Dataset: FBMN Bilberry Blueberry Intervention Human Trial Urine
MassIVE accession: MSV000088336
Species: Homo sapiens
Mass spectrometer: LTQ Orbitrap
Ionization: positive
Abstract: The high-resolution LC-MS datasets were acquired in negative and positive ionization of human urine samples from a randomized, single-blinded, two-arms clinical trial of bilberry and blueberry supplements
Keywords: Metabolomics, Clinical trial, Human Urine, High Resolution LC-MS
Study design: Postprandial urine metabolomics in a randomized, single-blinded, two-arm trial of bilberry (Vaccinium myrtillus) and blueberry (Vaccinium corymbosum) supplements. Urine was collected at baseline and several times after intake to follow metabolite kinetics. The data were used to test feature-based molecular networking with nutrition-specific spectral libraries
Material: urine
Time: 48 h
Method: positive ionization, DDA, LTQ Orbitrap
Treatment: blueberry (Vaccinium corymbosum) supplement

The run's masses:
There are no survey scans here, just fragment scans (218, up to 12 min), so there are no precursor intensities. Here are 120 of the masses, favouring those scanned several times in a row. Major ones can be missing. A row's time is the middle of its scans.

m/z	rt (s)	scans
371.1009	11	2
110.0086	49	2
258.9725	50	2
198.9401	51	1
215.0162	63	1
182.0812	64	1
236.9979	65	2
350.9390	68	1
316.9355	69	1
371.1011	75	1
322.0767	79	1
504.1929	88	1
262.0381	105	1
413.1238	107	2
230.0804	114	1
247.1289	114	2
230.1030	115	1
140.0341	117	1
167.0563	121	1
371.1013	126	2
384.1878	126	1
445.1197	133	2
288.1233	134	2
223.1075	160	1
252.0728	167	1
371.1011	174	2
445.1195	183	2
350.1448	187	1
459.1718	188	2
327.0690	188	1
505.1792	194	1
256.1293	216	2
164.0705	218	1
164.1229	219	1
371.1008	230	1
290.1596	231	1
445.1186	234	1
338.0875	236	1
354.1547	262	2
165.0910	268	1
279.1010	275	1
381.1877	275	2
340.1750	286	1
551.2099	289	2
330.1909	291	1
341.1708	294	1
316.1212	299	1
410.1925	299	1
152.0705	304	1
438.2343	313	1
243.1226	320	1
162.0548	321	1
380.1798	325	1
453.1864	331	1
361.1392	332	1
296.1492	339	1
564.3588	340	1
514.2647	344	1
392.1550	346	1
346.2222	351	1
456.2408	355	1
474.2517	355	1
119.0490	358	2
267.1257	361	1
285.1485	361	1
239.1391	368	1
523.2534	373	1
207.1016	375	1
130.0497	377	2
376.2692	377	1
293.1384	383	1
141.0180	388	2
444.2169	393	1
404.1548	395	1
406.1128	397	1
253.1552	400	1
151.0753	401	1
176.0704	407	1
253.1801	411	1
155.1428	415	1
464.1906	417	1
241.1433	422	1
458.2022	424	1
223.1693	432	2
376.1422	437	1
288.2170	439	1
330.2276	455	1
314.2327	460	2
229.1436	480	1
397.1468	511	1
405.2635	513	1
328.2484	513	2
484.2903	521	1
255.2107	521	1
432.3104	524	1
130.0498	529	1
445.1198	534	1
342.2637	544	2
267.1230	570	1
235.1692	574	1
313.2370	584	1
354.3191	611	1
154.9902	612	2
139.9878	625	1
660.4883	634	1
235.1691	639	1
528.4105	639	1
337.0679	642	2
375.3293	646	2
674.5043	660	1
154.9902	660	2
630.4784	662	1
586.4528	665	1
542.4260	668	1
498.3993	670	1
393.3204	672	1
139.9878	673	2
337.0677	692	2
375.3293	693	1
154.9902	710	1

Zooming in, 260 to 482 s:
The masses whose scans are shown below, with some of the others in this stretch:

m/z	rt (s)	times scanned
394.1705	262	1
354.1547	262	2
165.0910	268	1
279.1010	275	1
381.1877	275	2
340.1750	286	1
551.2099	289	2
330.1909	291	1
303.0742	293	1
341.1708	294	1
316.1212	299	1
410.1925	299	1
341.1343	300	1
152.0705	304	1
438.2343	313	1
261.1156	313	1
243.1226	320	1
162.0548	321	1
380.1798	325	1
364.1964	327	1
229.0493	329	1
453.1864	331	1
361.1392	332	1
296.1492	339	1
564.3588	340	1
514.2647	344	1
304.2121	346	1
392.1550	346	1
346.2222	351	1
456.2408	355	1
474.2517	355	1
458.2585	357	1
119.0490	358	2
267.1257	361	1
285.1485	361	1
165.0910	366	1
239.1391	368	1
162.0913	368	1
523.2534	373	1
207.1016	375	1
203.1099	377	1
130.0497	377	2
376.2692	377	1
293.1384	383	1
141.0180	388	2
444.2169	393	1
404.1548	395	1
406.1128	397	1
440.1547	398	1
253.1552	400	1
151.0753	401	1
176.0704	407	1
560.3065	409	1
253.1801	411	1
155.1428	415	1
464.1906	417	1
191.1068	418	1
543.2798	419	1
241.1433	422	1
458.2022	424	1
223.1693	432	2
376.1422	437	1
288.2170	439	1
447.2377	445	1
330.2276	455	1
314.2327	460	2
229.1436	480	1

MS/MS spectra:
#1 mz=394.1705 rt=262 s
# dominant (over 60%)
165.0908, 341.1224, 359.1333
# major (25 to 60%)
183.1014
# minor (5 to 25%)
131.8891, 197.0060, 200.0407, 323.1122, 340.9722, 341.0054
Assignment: Mass differences fit H2O + NH3 to 359.1333. Likely formula C16H24O10 ([M+NH4]+, ion C16H28NO10+). This scan alone may not settle the call.

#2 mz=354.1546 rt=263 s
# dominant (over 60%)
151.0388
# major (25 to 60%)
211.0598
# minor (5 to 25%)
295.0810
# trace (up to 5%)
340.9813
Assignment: Ion formula C17H24NO7+; adduct and structure open.

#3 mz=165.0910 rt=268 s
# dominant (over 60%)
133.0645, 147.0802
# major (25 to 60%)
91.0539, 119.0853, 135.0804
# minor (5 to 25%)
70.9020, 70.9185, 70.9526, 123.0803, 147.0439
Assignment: Mass differences fit H2O to 147.0802, CH2O to 135.0804, CH4O to 133.0645, CH2O2 to 119.0853. Likely formula C10H12O2 ([M+H]+, ion C10H13O2+).
Ranked candidates for C10H12O2 [M+H]+:
- Duroquinone, CC1=C(C)C(=O)C(C)=C(C)C1=O 23%
- none of these 77%

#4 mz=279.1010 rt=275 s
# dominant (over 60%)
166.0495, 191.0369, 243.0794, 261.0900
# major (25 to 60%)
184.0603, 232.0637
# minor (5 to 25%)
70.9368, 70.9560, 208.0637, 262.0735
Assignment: Likely formula C10H18N2O5S ([M+H]+, ion C10H19N2O5S+).

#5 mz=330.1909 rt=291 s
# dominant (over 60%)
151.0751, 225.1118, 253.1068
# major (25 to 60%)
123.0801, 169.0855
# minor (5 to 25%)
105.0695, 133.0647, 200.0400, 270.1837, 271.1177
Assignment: Ion formula C16H28NO6+; adduct and structure open. Class: Fatty Acyls.

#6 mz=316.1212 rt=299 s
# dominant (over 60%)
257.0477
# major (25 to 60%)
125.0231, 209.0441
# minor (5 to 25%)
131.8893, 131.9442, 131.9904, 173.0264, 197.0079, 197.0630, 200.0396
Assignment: Mass differences fit C3H9N to 257.0477. Formula candidates: C14H22NO5S+, score 0.63. If right, neutral C14H21NO5S, [M+H]+. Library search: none.

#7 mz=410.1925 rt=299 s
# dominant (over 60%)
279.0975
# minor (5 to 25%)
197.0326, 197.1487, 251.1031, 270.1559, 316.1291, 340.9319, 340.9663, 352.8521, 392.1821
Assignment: Mass differences fit H2O to 392.1821. Likely formula C19H27N3O7 ([M+H]+, ion C19H28N3O7+). This scan alone may not settle the call.

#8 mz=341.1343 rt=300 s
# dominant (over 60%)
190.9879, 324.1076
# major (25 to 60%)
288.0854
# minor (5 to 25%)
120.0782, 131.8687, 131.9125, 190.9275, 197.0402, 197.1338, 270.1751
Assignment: Mass differences fit NH3 to 324.1076. Best ion formula, uncertain: C15H21N2O7+.

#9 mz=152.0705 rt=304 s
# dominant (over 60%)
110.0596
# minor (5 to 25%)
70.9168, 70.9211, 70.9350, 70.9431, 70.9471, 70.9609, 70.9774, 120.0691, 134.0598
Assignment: Mass differences fit C2H2O to 110.0596. [M+H]+ of C8H9NO2; best candidate, uncertain: Acetaminophen, CC(=O)Nc1ccc(O)cc1.
Ranked candidates for C8H9NO2 [M+H]+:
- Acetaminophen, CC(=O)Nc1ccc(O)cc1 56%
- N-[(E)-2-(furan-3-yl)ethenyl]acetamide, CC(=O)NC=Cc1ccoc1 8%
- none of these 36%

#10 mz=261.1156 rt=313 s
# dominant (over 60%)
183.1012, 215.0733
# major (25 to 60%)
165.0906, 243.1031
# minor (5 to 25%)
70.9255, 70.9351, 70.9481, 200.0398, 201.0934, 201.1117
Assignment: Mass differences fit C2H6O to 215.0733, C2H4O2 to 201.0934. Formula candidates: C12H21O4S+, score 0.50. If right, neutral C12H20O4S, [M+H]+. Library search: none.

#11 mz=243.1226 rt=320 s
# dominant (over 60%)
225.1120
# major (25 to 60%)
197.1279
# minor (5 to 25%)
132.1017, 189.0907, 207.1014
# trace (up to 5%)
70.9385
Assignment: Likely formula C12H18O5 ([M+H]+, ion C12H19O5+).

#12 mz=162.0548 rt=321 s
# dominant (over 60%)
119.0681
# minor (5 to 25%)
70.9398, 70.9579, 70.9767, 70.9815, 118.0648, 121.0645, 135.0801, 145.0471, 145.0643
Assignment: Mass differences fit CO2 to 118.0648. Best ion formula, uncertain: C9H8NO2+. Some main peaks are unassigned, so the spectrum may be mixed.

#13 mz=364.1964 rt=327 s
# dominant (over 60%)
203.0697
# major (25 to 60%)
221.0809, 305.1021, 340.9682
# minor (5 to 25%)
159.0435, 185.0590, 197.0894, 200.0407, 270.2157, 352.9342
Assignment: Ion formula C16H30NO8+; adduct and structure open. This scan alone may not settle the call. Some main peaks are unassigned, so the spectrum may be mixed.

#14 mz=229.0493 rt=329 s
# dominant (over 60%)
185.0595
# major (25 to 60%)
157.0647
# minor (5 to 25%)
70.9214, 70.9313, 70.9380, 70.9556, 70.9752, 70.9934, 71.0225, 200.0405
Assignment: Mass differences fit CO2 to 185.0595. Likely formula C13H8O4 ([M+H]+, ion C13H9O4+).
Ranked candidates for C13H8O4 [M+H]+:
- Urolithin, O=c1oc2cc(O)ccc2c2ccc(O)cc12 24%
- 8,9-dihydroxybenzo[c]chromen-6-one, O=c1oc2ccccc2c2cc(O)c(O)cc12 3%
- none of these 73%

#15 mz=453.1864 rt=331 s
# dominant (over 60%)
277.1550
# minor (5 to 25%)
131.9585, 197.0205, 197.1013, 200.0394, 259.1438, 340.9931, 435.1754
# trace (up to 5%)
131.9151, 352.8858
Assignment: Mass differences fit C6H8O6 to 277.1550. Best ion formula, uncertain: C21H29N2O9+.

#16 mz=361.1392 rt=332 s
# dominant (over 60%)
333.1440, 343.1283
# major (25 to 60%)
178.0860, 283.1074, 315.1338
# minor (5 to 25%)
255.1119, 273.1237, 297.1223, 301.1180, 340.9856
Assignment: Likely formula C18H20N2O6 ([M+H]+, ion C18H21N2O6+).

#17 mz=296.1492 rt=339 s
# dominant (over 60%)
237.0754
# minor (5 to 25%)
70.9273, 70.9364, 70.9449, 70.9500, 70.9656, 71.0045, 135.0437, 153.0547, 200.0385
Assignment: Mass differences fit C3H9N to 237.0754. Best ion formula, uncertain: C15H22NO5+.

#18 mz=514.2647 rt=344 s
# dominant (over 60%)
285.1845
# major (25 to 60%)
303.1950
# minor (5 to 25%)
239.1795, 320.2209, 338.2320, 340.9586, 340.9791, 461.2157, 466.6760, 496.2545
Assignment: Likely formula C25H36O10 ([M+NH4]+, ion C25H40NO10+). Class: Organooxygen compounds.
Ranked candidates for C25H36O10 [M+NH4]+:
- Atractyligenin 2-glucuronide, C=C1C2CCC3C4(C)CC(OC5OC(C(=O)O)C(O)C(O)C5O)CC(C(=O)O)C4CCC3(C2)C1O 11%
- none of these 89%

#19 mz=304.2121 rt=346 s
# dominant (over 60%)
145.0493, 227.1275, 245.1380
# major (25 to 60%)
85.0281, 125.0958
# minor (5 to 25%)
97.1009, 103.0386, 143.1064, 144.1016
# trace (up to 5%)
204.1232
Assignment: Ion formula C15H30NO5+; adduct and structure open.

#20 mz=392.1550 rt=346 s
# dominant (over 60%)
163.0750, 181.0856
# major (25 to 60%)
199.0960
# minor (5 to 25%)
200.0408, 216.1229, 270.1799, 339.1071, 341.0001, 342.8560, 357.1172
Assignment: Likely formula C16H22O10 ([M+NH4]+, ion C16H26NO10+).

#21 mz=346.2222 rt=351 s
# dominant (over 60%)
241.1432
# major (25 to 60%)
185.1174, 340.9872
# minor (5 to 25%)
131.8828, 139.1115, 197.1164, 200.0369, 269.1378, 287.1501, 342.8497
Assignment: Best ion formula, uncertain: C17H32NO6+. This scan alone may not settle the call.

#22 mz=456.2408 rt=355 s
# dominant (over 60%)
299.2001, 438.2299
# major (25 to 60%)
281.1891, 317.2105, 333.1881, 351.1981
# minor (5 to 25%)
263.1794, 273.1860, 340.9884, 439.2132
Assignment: Ion formula C23H38NO6S+; adduct and structure open.

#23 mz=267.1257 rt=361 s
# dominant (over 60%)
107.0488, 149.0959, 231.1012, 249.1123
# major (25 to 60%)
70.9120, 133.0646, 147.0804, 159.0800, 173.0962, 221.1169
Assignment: No confident formula. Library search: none.

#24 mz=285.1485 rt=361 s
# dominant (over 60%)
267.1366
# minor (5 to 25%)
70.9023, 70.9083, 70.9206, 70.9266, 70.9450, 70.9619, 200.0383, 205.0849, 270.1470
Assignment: Mass differences fit H2O to 267.1366. Best ion formula, uncertain: C18H21O3+. Some main peaks are unassigned, so the spectrum may be mixed.

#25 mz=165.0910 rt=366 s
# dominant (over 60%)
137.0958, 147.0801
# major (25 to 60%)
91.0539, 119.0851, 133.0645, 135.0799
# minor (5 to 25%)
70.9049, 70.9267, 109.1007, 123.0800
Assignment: Ion formula C10H13O2+; adduct and structure open.

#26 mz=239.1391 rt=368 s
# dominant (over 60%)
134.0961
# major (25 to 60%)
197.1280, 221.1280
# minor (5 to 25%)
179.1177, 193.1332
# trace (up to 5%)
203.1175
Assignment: Likely formula C12H18N2O3 ([M+H]+, ion C12H19N2O3+). Class: Carboxylic acids and derivatives.
Ranked candidates for C12H18N2O3 [M+H]+:
- CC(=O)NC(CCCCn1cccc1)C(=O)O (in silico) 18%
- none of these 82%

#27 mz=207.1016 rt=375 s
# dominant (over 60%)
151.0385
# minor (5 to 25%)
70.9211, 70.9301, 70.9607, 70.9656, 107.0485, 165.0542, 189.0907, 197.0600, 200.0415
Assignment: Mass differences fit H2O to 189.0907, C3H6 to 165.0542, C4H8 to 151.0385. Likely formula C12H14O3 ([M+H]+, ion C12H15O3+).

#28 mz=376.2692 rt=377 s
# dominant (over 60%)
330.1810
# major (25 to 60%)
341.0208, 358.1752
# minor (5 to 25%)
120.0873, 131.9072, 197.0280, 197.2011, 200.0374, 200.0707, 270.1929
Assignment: Best ion formula, uncertain: C19H38NO6+. This scan alone may not settle the call. Some main peaks are unassigned, so the spectrum may be mixed.

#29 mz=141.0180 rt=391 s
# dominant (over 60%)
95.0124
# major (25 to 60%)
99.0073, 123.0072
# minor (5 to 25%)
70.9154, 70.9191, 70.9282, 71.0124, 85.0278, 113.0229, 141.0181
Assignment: Ion formula C6H5O4+; adduct and structure open.
Ranked candidates:
- 3,5-dihydroxycyclohexa-3,5-diene-1,2-dione, O=C1C=C(O)C=C(O)C1=O as [M+H]+ 29%
- 3-hydroxy-cis,cis-muconic acid, O=C(O)C=CC(O)=CC(=O)O as [M+H-H2O]+ 5%
- none of these 66%

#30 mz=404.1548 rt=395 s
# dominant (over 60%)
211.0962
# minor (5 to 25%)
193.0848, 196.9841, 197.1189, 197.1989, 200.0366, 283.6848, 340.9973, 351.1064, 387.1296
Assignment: Best ion formula, uncertain: C17H26NO10+.

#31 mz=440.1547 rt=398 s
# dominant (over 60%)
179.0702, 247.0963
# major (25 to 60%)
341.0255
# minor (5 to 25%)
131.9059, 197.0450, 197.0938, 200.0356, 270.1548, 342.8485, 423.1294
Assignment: Best ion formula, uncertain: C20H26NO10+.

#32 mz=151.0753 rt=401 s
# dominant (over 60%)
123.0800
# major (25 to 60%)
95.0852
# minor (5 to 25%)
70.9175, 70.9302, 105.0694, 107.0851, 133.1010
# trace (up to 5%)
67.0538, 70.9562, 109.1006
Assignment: Ion formula C9H11O2+; adduct and structure open.

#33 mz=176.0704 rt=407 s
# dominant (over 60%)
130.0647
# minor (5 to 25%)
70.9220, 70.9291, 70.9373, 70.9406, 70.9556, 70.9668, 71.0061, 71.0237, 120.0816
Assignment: Mass differences fit CH2O2 to 130.0647. Likely formula C10H9NO2 ([M+H]+, ion C10H10NO2+). Some main peaks are unassigned, so the spectrum may be mixed.

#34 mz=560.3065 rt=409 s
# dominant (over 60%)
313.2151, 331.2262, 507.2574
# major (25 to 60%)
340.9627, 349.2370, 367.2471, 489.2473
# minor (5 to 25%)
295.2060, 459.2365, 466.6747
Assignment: Best ion formula, uncertain: C27H46NO11+. This ion alone may not settle the call.

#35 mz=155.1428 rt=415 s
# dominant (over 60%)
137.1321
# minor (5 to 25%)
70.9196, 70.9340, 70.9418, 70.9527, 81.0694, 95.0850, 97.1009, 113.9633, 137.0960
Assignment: Ion formula C10H19O+; adduct and structure open.
Ranked candidates for C10H18O [M+H]+:
- Eucalyptol, CC12CCC(CC1)C(C)(C)O2 6%
- Fenchol, CC12CCC(C1)C(C)(C)C2O 4%
- menthone, CC1CCC(C(C)C)C(=O)C1 3%
- Borneol, CC1(C)C2CCC1(C)C(O)C2 3%
- none of these 84%

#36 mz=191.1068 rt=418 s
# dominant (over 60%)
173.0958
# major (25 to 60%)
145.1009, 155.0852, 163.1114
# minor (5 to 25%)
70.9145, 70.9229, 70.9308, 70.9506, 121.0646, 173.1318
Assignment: Ion formula C12H15O2+; adduct and structure open.
Ranked candidates for C12H14O2 [M+H]+:
- Butylphthalide, CCCCC1OC(=O)c2ccccc21 24%
- none of these 76%

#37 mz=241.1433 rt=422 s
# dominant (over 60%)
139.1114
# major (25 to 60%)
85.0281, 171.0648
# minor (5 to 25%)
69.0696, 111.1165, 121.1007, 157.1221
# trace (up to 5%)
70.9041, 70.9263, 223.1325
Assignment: Ion formula C13H21O4+; adduct and structure open.

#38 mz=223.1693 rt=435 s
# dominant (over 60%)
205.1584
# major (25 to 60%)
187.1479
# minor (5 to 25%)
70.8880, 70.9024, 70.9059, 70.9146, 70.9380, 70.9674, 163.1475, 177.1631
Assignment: Ion formula C14H23O2+; adduct and structure open.

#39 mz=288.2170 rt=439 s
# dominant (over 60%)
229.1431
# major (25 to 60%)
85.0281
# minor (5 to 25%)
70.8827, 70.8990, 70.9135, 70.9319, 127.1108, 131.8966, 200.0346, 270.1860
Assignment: Ion formula C15H30NO4+; adduct and structure open. Class: Fatty Acyls.

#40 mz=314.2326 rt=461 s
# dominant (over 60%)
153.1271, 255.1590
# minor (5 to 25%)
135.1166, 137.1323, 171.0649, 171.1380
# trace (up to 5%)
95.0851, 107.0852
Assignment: Ion formula C17H32NO4+; adduct and structure open. Class: Fatty Acyls.

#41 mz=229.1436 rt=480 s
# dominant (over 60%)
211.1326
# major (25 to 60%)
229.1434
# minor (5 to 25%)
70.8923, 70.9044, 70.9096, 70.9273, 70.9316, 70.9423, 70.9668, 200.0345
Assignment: Mass differences fit H2O to 211.1326. Best ion formula, uncertain: C12H21O4+. This scan alone may not settle the call.

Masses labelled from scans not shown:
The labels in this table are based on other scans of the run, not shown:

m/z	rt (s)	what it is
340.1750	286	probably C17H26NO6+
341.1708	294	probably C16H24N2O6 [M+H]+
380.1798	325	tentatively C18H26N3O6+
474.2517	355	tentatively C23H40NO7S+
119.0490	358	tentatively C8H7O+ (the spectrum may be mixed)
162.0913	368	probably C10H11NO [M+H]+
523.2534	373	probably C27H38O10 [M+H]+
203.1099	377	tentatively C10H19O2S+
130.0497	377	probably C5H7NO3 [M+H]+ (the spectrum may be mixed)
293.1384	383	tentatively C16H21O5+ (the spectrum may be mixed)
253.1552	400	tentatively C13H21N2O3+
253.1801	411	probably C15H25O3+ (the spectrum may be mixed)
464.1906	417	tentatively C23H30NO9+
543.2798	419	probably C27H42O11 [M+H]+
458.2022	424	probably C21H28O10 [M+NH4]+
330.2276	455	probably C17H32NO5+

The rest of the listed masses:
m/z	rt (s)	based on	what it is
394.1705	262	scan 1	probably C16H24O10 [M+NH4]+
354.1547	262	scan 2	C17H24NO7+
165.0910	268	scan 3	probably C10H12O2 [M+H]+
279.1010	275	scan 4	probably C10H18N2O5S [M+H]+
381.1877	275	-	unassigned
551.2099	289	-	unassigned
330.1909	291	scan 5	C16H28NO6+
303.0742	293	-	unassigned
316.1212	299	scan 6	unassigned
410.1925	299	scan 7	probably C19H27N3O7 [M+H]+
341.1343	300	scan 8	tentatively C15H21N2O7+
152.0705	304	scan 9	tentatively Acetaminophen, C8H9NO2 [M+H]+
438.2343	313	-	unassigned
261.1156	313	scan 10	unassigned
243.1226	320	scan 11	probably C12H18O5 [M+H]+
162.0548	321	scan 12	tentatively C9H8NO2+ (the spectrum may be mixed)
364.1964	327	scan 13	probably C16H30NO8+ (the spectrum may be mixed)
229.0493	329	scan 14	probably C13H8O4 [M+H]+
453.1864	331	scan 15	tentatively C21H29N2O9+
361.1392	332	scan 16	probably C18H20N2O6 [M+H]+
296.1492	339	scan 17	tentatively C15H22NO5+
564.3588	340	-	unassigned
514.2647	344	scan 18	probably C25H36O10 [M+NH4]+
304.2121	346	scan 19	C15H30NO5+
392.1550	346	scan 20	probably C16H22O10 [M+NH4]+
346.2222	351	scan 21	tentatively C17H32NO6+
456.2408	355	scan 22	C23H38NO6S+
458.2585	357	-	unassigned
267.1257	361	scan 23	unassigned
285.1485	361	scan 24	tentatively C18H21O3+ (the spectrum may be mixed)
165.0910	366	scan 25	C10H13O2+
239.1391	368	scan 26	probably C12H18N2O3 [M+H]+
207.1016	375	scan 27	probably C12H14O3 [M+H]+
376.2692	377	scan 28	tentatively C19H38NO6+ (the spectrum may be mixed)
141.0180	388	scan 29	C6H5O4+
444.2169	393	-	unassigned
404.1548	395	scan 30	tentatively C17H26NO10+
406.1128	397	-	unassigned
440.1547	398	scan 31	tentatively C20H26NO10+
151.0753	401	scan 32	C9H11O2+
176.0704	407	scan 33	probably C10H9NO2 [M+H]+ (the spectrum may be mixed)
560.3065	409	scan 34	tentatively C27H46NO11+
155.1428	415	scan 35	C10H19O+
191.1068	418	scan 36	C12H15O2+
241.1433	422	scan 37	C13H21O4+
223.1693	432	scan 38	C14H23O2+
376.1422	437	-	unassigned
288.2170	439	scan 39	C15H30NO4+
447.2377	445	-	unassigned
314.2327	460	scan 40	C17H32NO4+
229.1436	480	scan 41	tentatively C12H21O4+